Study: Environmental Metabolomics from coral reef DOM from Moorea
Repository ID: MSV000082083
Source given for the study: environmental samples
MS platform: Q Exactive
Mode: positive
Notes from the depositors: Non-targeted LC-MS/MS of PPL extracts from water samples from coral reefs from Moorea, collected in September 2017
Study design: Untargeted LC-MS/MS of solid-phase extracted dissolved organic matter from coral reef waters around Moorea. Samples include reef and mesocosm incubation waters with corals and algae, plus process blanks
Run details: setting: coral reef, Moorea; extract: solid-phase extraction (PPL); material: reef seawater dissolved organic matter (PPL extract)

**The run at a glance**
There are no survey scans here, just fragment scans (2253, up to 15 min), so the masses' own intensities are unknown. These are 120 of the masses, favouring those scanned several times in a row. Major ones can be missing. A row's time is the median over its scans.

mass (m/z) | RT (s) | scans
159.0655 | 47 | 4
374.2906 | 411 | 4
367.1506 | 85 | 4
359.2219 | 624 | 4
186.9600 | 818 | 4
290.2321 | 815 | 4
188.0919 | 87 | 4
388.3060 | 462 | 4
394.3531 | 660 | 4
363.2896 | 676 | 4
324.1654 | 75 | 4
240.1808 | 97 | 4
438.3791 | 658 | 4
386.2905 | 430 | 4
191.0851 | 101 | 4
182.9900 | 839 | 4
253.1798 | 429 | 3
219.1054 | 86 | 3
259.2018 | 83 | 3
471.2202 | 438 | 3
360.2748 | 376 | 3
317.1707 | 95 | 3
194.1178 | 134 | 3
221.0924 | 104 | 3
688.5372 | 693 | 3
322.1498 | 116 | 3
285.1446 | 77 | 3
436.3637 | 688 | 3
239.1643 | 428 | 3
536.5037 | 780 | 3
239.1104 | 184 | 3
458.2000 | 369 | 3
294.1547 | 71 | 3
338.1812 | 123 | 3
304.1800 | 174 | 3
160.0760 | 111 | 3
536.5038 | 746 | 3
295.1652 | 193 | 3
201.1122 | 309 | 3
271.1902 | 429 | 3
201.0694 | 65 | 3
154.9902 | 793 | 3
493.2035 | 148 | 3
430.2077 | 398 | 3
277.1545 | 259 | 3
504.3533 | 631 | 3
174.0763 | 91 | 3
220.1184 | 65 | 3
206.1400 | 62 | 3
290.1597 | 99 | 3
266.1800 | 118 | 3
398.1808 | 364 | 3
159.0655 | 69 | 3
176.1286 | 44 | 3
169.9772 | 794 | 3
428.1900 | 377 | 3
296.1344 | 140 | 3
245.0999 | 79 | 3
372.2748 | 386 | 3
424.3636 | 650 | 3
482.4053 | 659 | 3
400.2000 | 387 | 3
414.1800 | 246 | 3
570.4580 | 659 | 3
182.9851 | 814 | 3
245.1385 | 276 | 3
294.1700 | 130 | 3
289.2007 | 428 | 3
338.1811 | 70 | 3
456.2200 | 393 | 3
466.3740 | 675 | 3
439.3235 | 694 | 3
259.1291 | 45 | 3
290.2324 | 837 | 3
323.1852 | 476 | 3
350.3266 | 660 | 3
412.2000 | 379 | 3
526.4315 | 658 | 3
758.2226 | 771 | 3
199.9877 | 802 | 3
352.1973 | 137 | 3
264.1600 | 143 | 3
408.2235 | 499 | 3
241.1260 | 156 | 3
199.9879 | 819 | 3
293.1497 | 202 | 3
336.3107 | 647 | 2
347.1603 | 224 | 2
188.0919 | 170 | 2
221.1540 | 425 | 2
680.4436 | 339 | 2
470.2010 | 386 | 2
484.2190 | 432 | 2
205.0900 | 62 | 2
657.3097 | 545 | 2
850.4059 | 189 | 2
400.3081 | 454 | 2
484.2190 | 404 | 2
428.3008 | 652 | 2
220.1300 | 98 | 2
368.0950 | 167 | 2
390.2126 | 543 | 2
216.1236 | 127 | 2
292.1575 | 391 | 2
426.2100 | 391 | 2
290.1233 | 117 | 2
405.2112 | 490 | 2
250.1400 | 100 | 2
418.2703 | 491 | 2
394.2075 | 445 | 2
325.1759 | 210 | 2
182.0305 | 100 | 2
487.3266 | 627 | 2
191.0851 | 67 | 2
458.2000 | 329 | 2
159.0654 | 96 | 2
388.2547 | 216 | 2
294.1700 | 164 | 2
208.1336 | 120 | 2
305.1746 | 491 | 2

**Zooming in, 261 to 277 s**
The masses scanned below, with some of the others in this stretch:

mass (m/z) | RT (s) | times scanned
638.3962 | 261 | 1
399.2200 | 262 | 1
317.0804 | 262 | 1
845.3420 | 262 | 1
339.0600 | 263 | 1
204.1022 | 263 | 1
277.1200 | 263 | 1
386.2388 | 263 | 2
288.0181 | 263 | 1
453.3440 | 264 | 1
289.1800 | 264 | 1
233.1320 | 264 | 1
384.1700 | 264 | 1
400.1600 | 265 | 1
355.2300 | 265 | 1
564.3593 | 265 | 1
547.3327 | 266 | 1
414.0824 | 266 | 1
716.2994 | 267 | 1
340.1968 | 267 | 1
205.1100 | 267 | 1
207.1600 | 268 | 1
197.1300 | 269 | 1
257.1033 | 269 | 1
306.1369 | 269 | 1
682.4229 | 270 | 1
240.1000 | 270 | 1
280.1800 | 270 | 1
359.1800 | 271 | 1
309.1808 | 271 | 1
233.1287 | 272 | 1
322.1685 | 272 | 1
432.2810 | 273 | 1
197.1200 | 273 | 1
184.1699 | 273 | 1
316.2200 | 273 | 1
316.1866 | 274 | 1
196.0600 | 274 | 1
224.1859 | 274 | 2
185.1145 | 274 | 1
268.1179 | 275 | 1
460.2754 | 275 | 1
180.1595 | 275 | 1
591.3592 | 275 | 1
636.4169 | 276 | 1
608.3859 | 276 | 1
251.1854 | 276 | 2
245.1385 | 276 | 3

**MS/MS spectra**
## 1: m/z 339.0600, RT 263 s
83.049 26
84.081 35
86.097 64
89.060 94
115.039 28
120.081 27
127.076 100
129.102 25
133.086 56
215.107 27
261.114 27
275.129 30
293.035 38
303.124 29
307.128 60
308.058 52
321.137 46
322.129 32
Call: Small ions: 133.086 C6H13O3+, 129.102 C6H13N2O+, 127.076 C7H11O2+, 120.081 C8H10N+, 115.039 C5H7O3+, 89.060 C4H9O2+, 86.097 C5H12N+, 84.081 C5H10N+, 83.049 C5H7O+. Often a marker: 133.086 (polyethylene glycol unit), 120.081 (phenylalanine immonium), 89.060 (polyethylene glycol unit); isomers are possible. No formula scored well. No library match.

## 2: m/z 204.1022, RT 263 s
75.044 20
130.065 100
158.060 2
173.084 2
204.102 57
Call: Ion formula C12H14NO2+; adduct and structure open. Confidence 0.99.
Peak assignments: 204.102 C12H14NO2+ (precursor); 130.065 C9H8N+ loss of C3H6O2; 75.044 C3H7O2+ loss of C9H7N

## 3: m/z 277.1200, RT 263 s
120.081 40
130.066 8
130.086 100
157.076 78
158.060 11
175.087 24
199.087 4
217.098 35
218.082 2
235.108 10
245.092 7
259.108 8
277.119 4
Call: Likely formula C14H16N2O4 ([M+H]+, ion C14H17N2O4+). Confidence 0.88.
Possible structures for C14H16N2O4 [M+H]+ (probability): 14% COC(=O)C1CC2(O)c3ccccc3NC2N1C(C)=O; 5% COC(=O)C(Cc1c(O)[nH]c2ccccc12)NC(C)=O; 4% methyl 2-acetamido-3-(1-hydroxyindol-3-yl)propanoate, COC(=O)C(Cc1cn(O)c2ccccc12)NC(C)=O; 77% other
Peak assignments: 277.119 C14H17N2O4+ (precursor); 259.108 C14H15N2O3+ loss of H2O; 245.092 C13H13N2O3+ loss of CH4O; 235.108 C12H15N2O3+ loss of C2H2O; 217.098 C12H13N2O2+ loss of C2H4O2; 199.087 C12H11N2O+ loss of C2H6O3; 175.087 C10H11N2O+ loss of C4H6O3; 158.060 C10H8NO+ loss of C4H9NO3; 157.076 C10H9N2+ loss of C4H8O4; 130.086 C6H12NO2+ loss of C8H5NO2; 130.066 C9H8N+ loss of C5H9NO4; 120.081 C8H10N+ loss of C6H7NO4

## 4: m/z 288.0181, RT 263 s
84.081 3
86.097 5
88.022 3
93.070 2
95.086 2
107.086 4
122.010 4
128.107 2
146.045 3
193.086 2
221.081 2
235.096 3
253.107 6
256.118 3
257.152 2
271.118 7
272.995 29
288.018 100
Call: Small ions: 93.070 C7H9+, 86.097 C5H12N+, 84.081 C5H10N+. Often a marker: 86.097 (leucine or isoleucine immonium); isomers are possible. No formula scored well. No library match.

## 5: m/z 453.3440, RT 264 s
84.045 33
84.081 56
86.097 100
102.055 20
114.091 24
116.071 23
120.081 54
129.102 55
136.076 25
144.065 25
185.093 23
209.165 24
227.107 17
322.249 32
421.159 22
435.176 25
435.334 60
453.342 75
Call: Likely formula C24H44N4O4 ([M+H]+, ion C24H45N4O4+). A better scan would help confirm this. Confidence 0.75.
Possible structures for C24H44N4O4 [M+H]+ (probability): 6% O=C1CCCCCNC(=O)CCCCCNC(=O)CCCCC(=O)NCCCCCCN1 (in silico); 6% O=C1CCCCC(=O)NCCCCCCNC(=O)CCCCC(=O)NCCCCCCN1; 5% O=C1CCCCCNC(=O)CCCCCNC(=O)CCCCCNC(=O)CCCCCN1; 83% other
Peak assignments: 453.342 C24H45N4O4+ (precursor); 435.334 C24H43N4O3+ loss of H2O; 322.249 C18H32N3O2+ loss of C6H13NO2; 227.107 C15H15O2+; 209.165 C12H21N2O+; 185.093 C8H13N2O3+; 144.065 C6H10NO3+; 136.076 C8H10NO+; 129.102 C6H13N2O+; 120.081 C8H10N+; 116.071 C5H10NO2+; 114.091 C6H12NO+; 102.055 C4H8NO2+; 86.097 C5H12N+; 84.081 C5H10N+; 84.045 C4H6NO+

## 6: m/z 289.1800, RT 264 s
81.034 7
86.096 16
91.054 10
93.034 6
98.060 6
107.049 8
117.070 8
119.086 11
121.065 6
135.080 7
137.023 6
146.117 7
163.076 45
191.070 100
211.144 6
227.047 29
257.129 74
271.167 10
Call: Small ions: 135.080 C9H11O+, 121.065 C8H9O+, 119.086 C9H11+, 117.070 C9H9+, 107.049 C7H7O+, 98.060 C5H8NO+, 93.034 C6H5O+, 91.054 C7H7+, 86.096 C5H12N+, 81.034 C5H5O+. Often a marker: 86.096 (leucine or isoleucine immonium); isomers are possible. No formula scored well. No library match.

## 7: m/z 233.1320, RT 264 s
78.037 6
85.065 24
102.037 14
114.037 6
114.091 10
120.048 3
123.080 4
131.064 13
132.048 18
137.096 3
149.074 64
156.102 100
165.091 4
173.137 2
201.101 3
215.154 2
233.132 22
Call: Likely formula C10H20N2O2S ([M+H]+, ion C10H21N2O2S+). Confidence 0.85. Likely class: Carboxylic acids and derivatives.
Possible structures for C10H20N2O2S [M+H]+ (probability): 13% CC(C)CC(=O)NCCC(=O)NCCS (in silico); 87% other
Peak assignments: 233.132 C10H21N2O2S+ (precursor); 156.102 C8H14NO2+ loss of C2H7NS; 149.074 C5H13N2OS+ loss of C5H8O; 132.048 C5H10NOS+ loss of C5H11NO; 131.064 C5H11N2S+ loss of C5H10O2; 114.091 C6H12NO+ loss of C4H9NOS; 114.037 C5H8NS+ loss of C5H13NO2; 102.037 C4H8NS+ loss of C6H13NO2; 85.065 C5H9O+ loss of C5H12N2OS; 78.037 C2H8NS+ loss of C8H13NO2

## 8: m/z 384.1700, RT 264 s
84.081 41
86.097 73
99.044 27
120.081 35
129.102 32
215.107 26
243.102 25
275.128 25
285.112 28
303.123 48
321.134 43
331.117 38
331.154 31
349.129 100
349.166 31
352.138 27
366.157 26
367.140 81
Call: Likely metal adduct ion. Confidence 0.61.

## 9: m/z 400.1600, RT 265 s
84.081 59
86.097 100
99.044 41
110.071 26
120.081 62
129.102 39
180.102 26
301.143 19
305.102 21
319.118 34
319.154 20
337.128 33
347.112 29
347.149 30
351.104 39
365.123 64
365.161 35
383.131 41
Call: Ion formula C18H26NO9+; adduct and structure open. Confidence 0.95.
Peak assignments: 365.123 C18H21O8+ loss of H2O + NH3; 347.112 C18H19O7+ loss of 2 H2O + NH3; 337.128 C17H21O7+ loss of CH5NO2; 319.118 C17H19O6+; 305.102 C16H17O6+; 180.102 C10H14NO2+; 99.044 C5H7O2+

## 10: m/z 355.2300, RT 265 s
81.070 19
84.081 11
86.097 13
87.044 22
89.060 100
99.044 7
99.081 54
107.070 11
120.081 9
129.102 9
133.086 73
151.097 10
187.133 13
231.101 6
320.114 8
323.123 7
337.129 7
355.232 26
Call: Small ions: 151.097 C6H15O4+, 133.086 C6H13O3+, 129.102 C6H13N2O+, 120.081 C8H10N+, 107.070 C4H11O3+, 99.081 C6H11O+, 99.044 C5H7O2+, 89.060 C4H9O2+, 87.044 C4H7O2+, 86.097 C5H12N+, 84.081 C5H10N+, 81.070 C6H9+. Often a marker: 133.086 (polyethylene glycol unit), 89.060 (polyethylene glycol unit); isomers are possible. No formula scored well. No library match.

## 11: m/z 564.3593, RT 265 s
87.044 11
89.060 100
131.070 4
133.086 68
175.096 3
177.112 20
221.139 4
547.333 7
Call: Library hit: dodecaethylene glycol; C24H50O13; [M+NH4]+; OCCOCCOCCOCCOCCOCCOCCOCCOCCOCCOCCOCCO. (Organic oxygen compounds > Organooxygen compounds).
Peak assignments: 547.333 C24H51O13+ loss of NH3; 221.139 C10H21O5+ (*CCOCCOCCOCCOCCO); 177.112 C8H17O4+ (*CCOCCOCCOCCO); 175.096 C8H15O4+; 133.086 C6H13O3+ (*CCOCCOCCO); 131.070 C6H11O3+; 89.060 C4H9O2+ (*CCOCCO); 87.044 C4H7O2+

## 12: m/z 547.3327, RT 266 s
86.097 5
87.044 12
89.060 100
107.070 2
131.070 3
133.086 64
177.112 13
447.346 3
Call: Elutes with scan 11, and together they fit one molecule, C24H50O13, as [M+NH4]+ there and [M+H]+ here. [M+H]+ of C24H50O13, probably dodecaethylene glycol, OCCOCCOCCOCCOCCOCCOCCOCCOCCOCCOCCOCCO. Confidence 0.84. Likely class: Organooxygen compounds.
Possible structures for C24H50O13 [M+H]+ (probability): 84% dodecaethylene glycol, OCCOCCOCCOCCOCCOCCOCCOCCOCCOCCOCCOCCO; 16% other
Peak assignments: 177.112 C8H17O4+ (*CCOCCOCCOCCO); 133.086 C6H13O3+ (*CCOCCOCCO); 89.060 C4H9O2+ (*CCOCCO); 87.044 C4H7O2+

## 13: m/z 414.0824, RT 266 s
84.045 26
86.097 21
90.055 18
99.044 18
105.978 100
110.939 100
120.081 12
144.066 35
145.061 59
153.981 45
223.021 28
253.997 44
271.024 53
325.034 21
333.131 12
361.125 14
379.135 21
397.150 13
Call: Likely formula C13H23N3O6S3 ([M+H]+, ion C13H24N3O6S3+). A better scan would help confirm this. Confidence 0.74.
Possible structures for C13H23N3O6S3 [M+H]+ (probability): 10% COC(=O)CNC(=O)C(CSSSC)NC(=O)CCC(N)C(=O)OC (in silico); 90% other
Peak assignments: 325.034 C10H17N2O4S3+ loss of C3H7NO2; 271.024 C7H15N2O3S3+ loss of C6H9NO3; 253.997 C7H12NO3S3+ loss of C6H12N2O3; 223.021 C6H11N2O3S2+ loss of C7H13NO3S; 153.981 C2H4NO5S+; 145.061 C5H9N2O3+; 144.066 C6H10NO3+; 120.081 C8H10N+; 99.044 C5H7O2+; 90.055 C3H8NO2+; 86.097 C5H12N+; 84.045 C4H6NO+

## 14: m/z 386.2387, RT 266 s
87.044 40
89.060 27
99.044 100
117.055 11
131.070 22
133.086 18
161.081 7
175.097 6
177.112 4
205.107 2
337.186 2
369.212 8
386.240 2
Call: Likely formula C16H32O9 ([M+NH4]+, ion C16H36NO9+). Confidence 1.00.
Possible structures for C16H32O9 [M+NH4]+ (probability): 27% COC(=O)CCOCCOCCOCCOCCOCCOCCO; 73% other
Peak assignments: 386.240 C16H36NO9+ (precursor); 369.212 C16H33O9+ loss of NH3; 175.097 C8H15O4+; 161.081 C7H13O4+; 133.086 C6H13O3+; 131.070 C6H11O3+; 117.055 C5H9O3+; 99.044 C5H7O2+; 89.060 C4H9O2+; 87.044 C4H7O2+

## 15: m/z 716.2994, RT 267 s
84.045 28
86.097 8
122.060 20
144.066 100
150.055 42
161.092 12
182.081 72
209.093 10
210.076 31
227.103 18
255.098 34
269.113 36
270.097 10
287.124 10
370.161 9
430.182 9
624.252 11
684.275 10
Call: Tentative composition C30H46N5O15+. Confidence 0.54.
Peak assignments: 684.275 C29H42N5O14+ loss of CH4O; 624.252 C27H38N5O12+ loss of C3H8O3; 430.182 C18H28N3O9+; 287.124 C12H19N2O6+; 270.097 C12H16NO6+; 269.113 C12H17N2O5+; 255.098 C11H15N2O5+; 227.103 C10H15N2O4+; 210.076 C10H12NO4+; 209.093 C10H13N2O3+; 182.081 C9H12NO3+; 161.092 C6H13N2O3+; 150.055 C8H8NO2+; 144.066 C6H10NO3+; 122.060 C7H8NO+; 86.097 C5H12N+; 84.045 C4H6NO+

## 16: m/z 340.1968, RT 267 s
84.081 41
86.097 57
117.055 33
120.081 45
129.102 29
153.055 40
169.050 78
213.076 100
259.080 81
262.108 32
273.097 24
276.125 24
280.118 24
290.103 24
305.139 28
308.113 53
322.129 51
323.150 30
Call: Tentative composition C14H30NO8+. A better scan would help confirm this.

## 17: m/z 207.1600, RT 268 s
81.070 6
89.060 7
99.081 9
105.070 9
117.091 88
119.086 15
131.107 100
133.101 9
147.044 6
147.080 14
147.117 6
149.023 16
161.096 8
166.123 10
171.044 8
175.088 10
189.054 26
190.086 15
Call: Likely formula C10H22O4 ([M+H]+, ion C10H23O4+). Confidence 0.95. Likely class: Organooxygen compounds.
Peak assignments: 131.107 C7H15O2+ loss of C3H8O2; 119.086 C9H11+; 117.091 C6H13O2+ loss of C4H10O2; 105.070 C8H9+; 99.081 C6H11O+; 89.060 C4H9O2+ loss of C6H14O2; 81.070 C6H9+

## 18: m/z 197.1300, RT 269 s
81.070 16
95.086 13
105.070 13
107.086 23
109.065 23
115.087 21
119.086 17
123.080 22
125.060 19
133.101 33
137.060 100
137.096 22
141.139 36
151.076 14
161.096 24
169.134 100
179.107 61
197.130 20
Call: Small ions: 169.134 C9H17N2O+, 141.139 C8H17N2+, 137.096 C9H13O+, 133.101 C10H13+, 125.060 C7H9O2+, 123.080 C8H11O+, 119.086 C9H11+, 115.087 C5H11N2O+, 109.065 C7H9O+, 107.086 C8H11+, 105.070 C8H9+, 95.086 C7H11+, 81.070 C6H9+. No formula scored well. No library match.

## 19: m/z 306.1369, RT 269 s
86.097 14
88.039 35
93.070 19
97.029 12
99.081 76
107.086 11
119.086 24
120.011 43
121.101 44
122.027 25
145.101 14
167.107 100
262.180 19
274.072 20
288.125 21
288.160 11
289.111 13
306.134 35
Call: Likely formula C13H23NO5S ([M+H]+, ion C13H24NO5S+). Confidence 0.83.
Peak assignments: 306.134 C13H24NO5S+ (precursor); 289.111 C13H21O5S+ loss of NH3; 167.107 C10H15O2+ loss of C3H9NO3S; 145.101 C11H13+; 122.027 C3H8NO2S+ loss of C10H16O3; 121.101 C9H13+ loss of C4H11NO5S; 120.011 C3H6NO2S+ loss of C10H18O3; 119.086 C9H11+; 107.086 C8H11+ loss of C5H13NO5S; 99.081 C6H11O+; 97.029 C5H5O2+; 93.070 C7H9+; 88.039 C3H6NO2+; 86.097 C5H12N+

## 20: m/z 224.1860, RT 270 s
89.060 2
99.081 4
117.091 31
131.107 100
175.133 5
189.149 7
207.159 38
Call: Likely formula C10H22O4 ([M+NH4]+, ion C10H26NO4+). Confidence 0.99. Likely class: Organooxygen compounds.
Possible structures for C10H22O4 [M+NH4]+ (probability): 8% COCC(C)OCC(C)OCC(C)O; 7% 3-[3-(3-methoxypropoxy)propoxy]propan-1-ol, COCCCOCCCOCCCO; 7% 1-[1-(2-methoxypropoxy)propan-2-yloxy]propan-2-ol, COC(C)COCC(C)OCC(C)O; 3% 1-[2-(2-methoxypropoxy)propoxy]propan-2-ol, COC(C)COC(C)COCC(C)O; 75% other
Peak assignments: 207.159 C10H23O4+ loss of NH3; 189.149 C10H21O3+ loss of H2O + NH3; 175.133 C9H19O3+; 131.107 C7H15O2+; 117.091 C6H13O2+

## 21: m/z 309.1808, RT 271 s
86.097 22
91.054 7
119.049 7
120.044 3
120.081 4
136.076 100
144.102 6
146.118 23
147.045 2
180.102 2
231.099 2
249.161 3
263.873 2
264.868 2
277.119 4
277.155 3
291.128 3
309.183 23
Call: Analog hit: H-Tyr-Leu-OH | CC(C)CC(NC(=O)C(N)Cc1ccc(O)cc1)C(=O)O | [M+H]+ | delta +14.0157 | +CH2. That gives C16H24N2O4 ([M+H]+). The formula is firmer than the structure.
Peak assignments: 309.183 C16H25N2O4+ (precursor); 249.161 C14H21N2O2+ loss of C2H4O2; 180.102 C10H14NO2+ loss of C6H11NO2; 146.118 C7H16NO2+ loss of C9H9NO2; 144.102 C7H14NO2+ loss of C9H11NO2; 136.076 C8H10NO+ loss of C8H15NO3; 120.081 C8H10N+ loss of C8H15NO4; 119.049 C8H7O+ loss of C8H18N2O3; 91.054 C7H7+; 86.097 C5H12N+

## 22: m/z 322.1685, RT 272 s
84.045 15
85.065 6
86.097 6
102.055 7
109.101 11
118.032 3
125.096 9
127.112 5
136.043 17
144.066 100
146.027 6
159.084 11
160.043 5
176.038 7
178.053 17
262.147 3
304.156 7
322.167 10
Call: Likely formula C14H27NO5S ([M+H]+, ion C14H28NO5S+). Confidence 0.95. Likely class: Carboxylic acids and derivatives.
Peak assignments: 322.167 C14H28NO5S+ (precursor); 178.053 C6H12NO3S+ loss of C8H16O2; 176.038 C6H10NO3S+ loss of C8H18O2; 160.043 C6H10NO2S+ loss of C8H18O3; 159.084 C8H15OS+ loss of C6H13NO4; 146.027 C5H8NO2S+ loss of C9H20O3; 144.066 C6H10NO3+ loss of C8H18O2S; 136.043 C4H10NO2S+ loss of C10H18O3; 127.112 C8H15O+ loss of C6H13NO4S; 125.096 C8H13O+ loss of C6H15NO4S; 109.101 C8H13+; 102.055 C4H8NO2+; 86.097 C5H12N+; 85.065 C5H9O+; 84.045 C4H6NO+

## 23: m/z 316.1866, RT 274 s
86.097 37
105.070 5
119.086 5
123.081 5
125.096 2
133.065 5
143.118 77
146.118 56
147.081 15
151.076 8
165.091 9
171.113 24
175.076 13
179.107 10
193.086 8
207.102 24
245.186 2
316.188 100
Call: Likely formula C14H25N3O5 ([M+H]+, ion C14H26N3O5+). Confidence 0.80. Likely class: Carboxylic acids and derivatives.
Peak assignments: 316.188 C14H26N3O5+ (precursor); 207.102 C12H15O3+; 193.086 C11H13O3+; 179.107 C11H15O2+ loss of C3H11N3O3; 175.076 C11H11O2+; 171.113 C8H15N2O2+ loss of C6H11NO3; 165.091 C10H13O2+ loss of C4H13N3O3; 151.076 C9H11O2+ loss of C5H15N3O3; 147.081 C10H11O+; 146.118 C7H16NO2+ loss of C7H10N2O3; 143.118 C7H15N2O+ loss of C7H11NO4; 133.065 C9H9O+; 123.081 C8H11O+ loss of C6H15N3O4; 119.086 C9H11+ loss of C5H15N3O5; 105.070 C8H9+; 86.097 C5H12N+

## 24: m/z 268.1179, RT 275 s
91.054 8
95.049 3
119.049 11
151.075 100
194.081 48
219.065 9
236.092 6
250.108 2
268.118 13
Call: Likely formula C13H17NO5 ([M+H]+, ion C13H18NO5+). Confidence 0.98. Likely class: Phenols.
Peak assignments: 268.118 C13H18NO5+ (precursor); 236.092 C12H14NO4+ loss of CH4O; 219.065 C12H11O4+; 194.081 C10H12NO3+ loss of C3H6O2; 151.075 C9H11O2+ loss of C4H7NO3; 119.049 C8H7O+ loss of C5H11NO4; 91.054 C7H7+ loss of C6H11NO5

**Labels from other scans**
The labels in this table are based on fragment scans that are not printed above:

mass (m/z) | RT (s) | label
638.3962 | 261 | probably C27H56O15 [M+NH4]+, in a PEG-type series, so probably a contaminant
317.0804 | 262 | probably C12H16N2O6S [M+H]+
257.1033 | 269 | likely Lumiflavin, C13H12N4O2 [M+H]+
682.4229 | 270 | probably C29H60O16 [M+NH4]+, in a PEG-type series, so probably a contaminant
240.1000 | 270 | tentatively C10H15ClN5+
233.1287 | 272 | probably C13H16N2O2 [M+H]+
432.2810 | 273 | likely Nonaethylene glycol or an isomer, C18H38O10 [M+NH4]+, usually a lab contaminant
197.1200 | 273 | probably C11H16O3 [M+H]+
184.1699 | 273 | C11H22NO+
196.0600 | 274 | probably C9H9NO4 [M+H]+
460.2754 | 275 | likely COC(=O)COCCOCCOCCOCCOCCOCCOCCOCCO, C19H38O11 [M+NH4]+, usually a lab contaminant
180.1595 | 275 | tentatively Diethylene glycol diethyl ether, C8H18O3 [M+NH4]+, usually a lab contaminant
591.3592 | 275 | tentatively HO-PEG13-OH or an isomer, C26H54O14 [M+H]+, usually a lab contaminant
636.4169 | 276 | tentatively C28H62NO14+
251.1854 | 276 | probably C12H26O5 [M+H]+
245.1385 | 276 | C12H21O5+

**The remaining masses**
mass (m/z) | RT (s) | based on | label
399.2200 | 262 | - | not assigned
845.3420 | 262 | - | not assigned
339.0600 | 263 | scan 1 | not assigned
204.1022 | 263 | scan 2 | C12H14NO2+
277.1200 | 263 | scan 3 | probably C14H16N2O4 [M+H]+
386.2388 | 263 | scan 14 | probably C16H32O9 [M+NH4]+
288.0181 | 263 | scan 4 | not assigned
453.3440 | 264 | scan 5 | probably C24H44N4O4 [M+H]+
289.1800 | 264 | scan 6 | not assigned
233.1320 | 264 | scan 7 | probably C10H20N2O2S [M+H]+
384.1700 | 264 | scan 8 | probably a metal adduct ion
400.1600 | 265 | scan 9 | C18H26NO9+
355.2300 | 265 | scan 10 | not assigned
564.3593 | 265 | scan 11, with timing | probably [M+NH4]+ of the molecule that gives 547.3327 (likely dodecaethylene glycol), usually a lab contaminant
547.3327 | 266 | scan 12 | likely dodecaethylene glycol, C24H50O13 [M+H]+, usually a lab contaminant
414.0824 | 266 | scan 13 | probably C13H23N3O6S3 [M+H]+
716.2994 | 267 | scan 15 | tentatively C30H46N5O15+
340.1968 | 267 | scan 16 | tentatively C14H30NO8+
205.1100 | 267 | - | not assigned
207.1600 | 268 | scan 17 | probably C10H22O4 [M+H]+
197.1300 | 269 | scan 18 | not assigned
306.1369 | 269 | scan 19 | probably C13H23NO5S [M+H]+
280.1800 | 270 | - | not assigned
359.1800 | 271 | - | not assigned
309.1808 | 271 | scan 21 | probably C16H24N2O4 [M+H]+
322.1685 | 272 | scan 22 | probably C14H27NO5S [M+H]+
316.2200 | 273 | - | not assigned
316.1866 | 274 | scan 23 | probably C14H25N3O5 [M+H]+
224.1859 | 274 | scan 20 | probably C10H22O4 [M+NH4]+
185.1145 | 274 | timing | probably [M+Na]+ of the molecule that gives 180.1595 (tentatively Diethylene glycol diethyl ether), usually a lab contaminant
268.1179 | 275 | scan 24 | probably C13H17NO5 [M+H]+
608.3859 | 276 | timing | probably [M+NH4]+ of the molecule that gives 591.3592 (tentatively HO-PEG13-OH or an isomer), usually a lab contaminant

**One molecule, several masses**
- At 266 s, 2 masses probably come from one molecule, likely dodecaethylene glycol (C24H50O13), usually a lab contaminant: 547.3327 [M+H]+ and 564.3593 [M+NH4]+.
- At 275 s, 2 masses probably come from one molecule, tentatively Diethylene glycol diethyl ether (C8H18O3), usually a lab contaminant: 180.1595 [M+NH4]+ and 185.1145 [M+Na]+.
- At 275 s, 2 masses probably come from one molecule, tentatively HO-PEG13-OH or an isomer (C26H54O14), usually a lab contaminant: 591.3592 [M+H]+ and 608.3859 [M+NH4]+.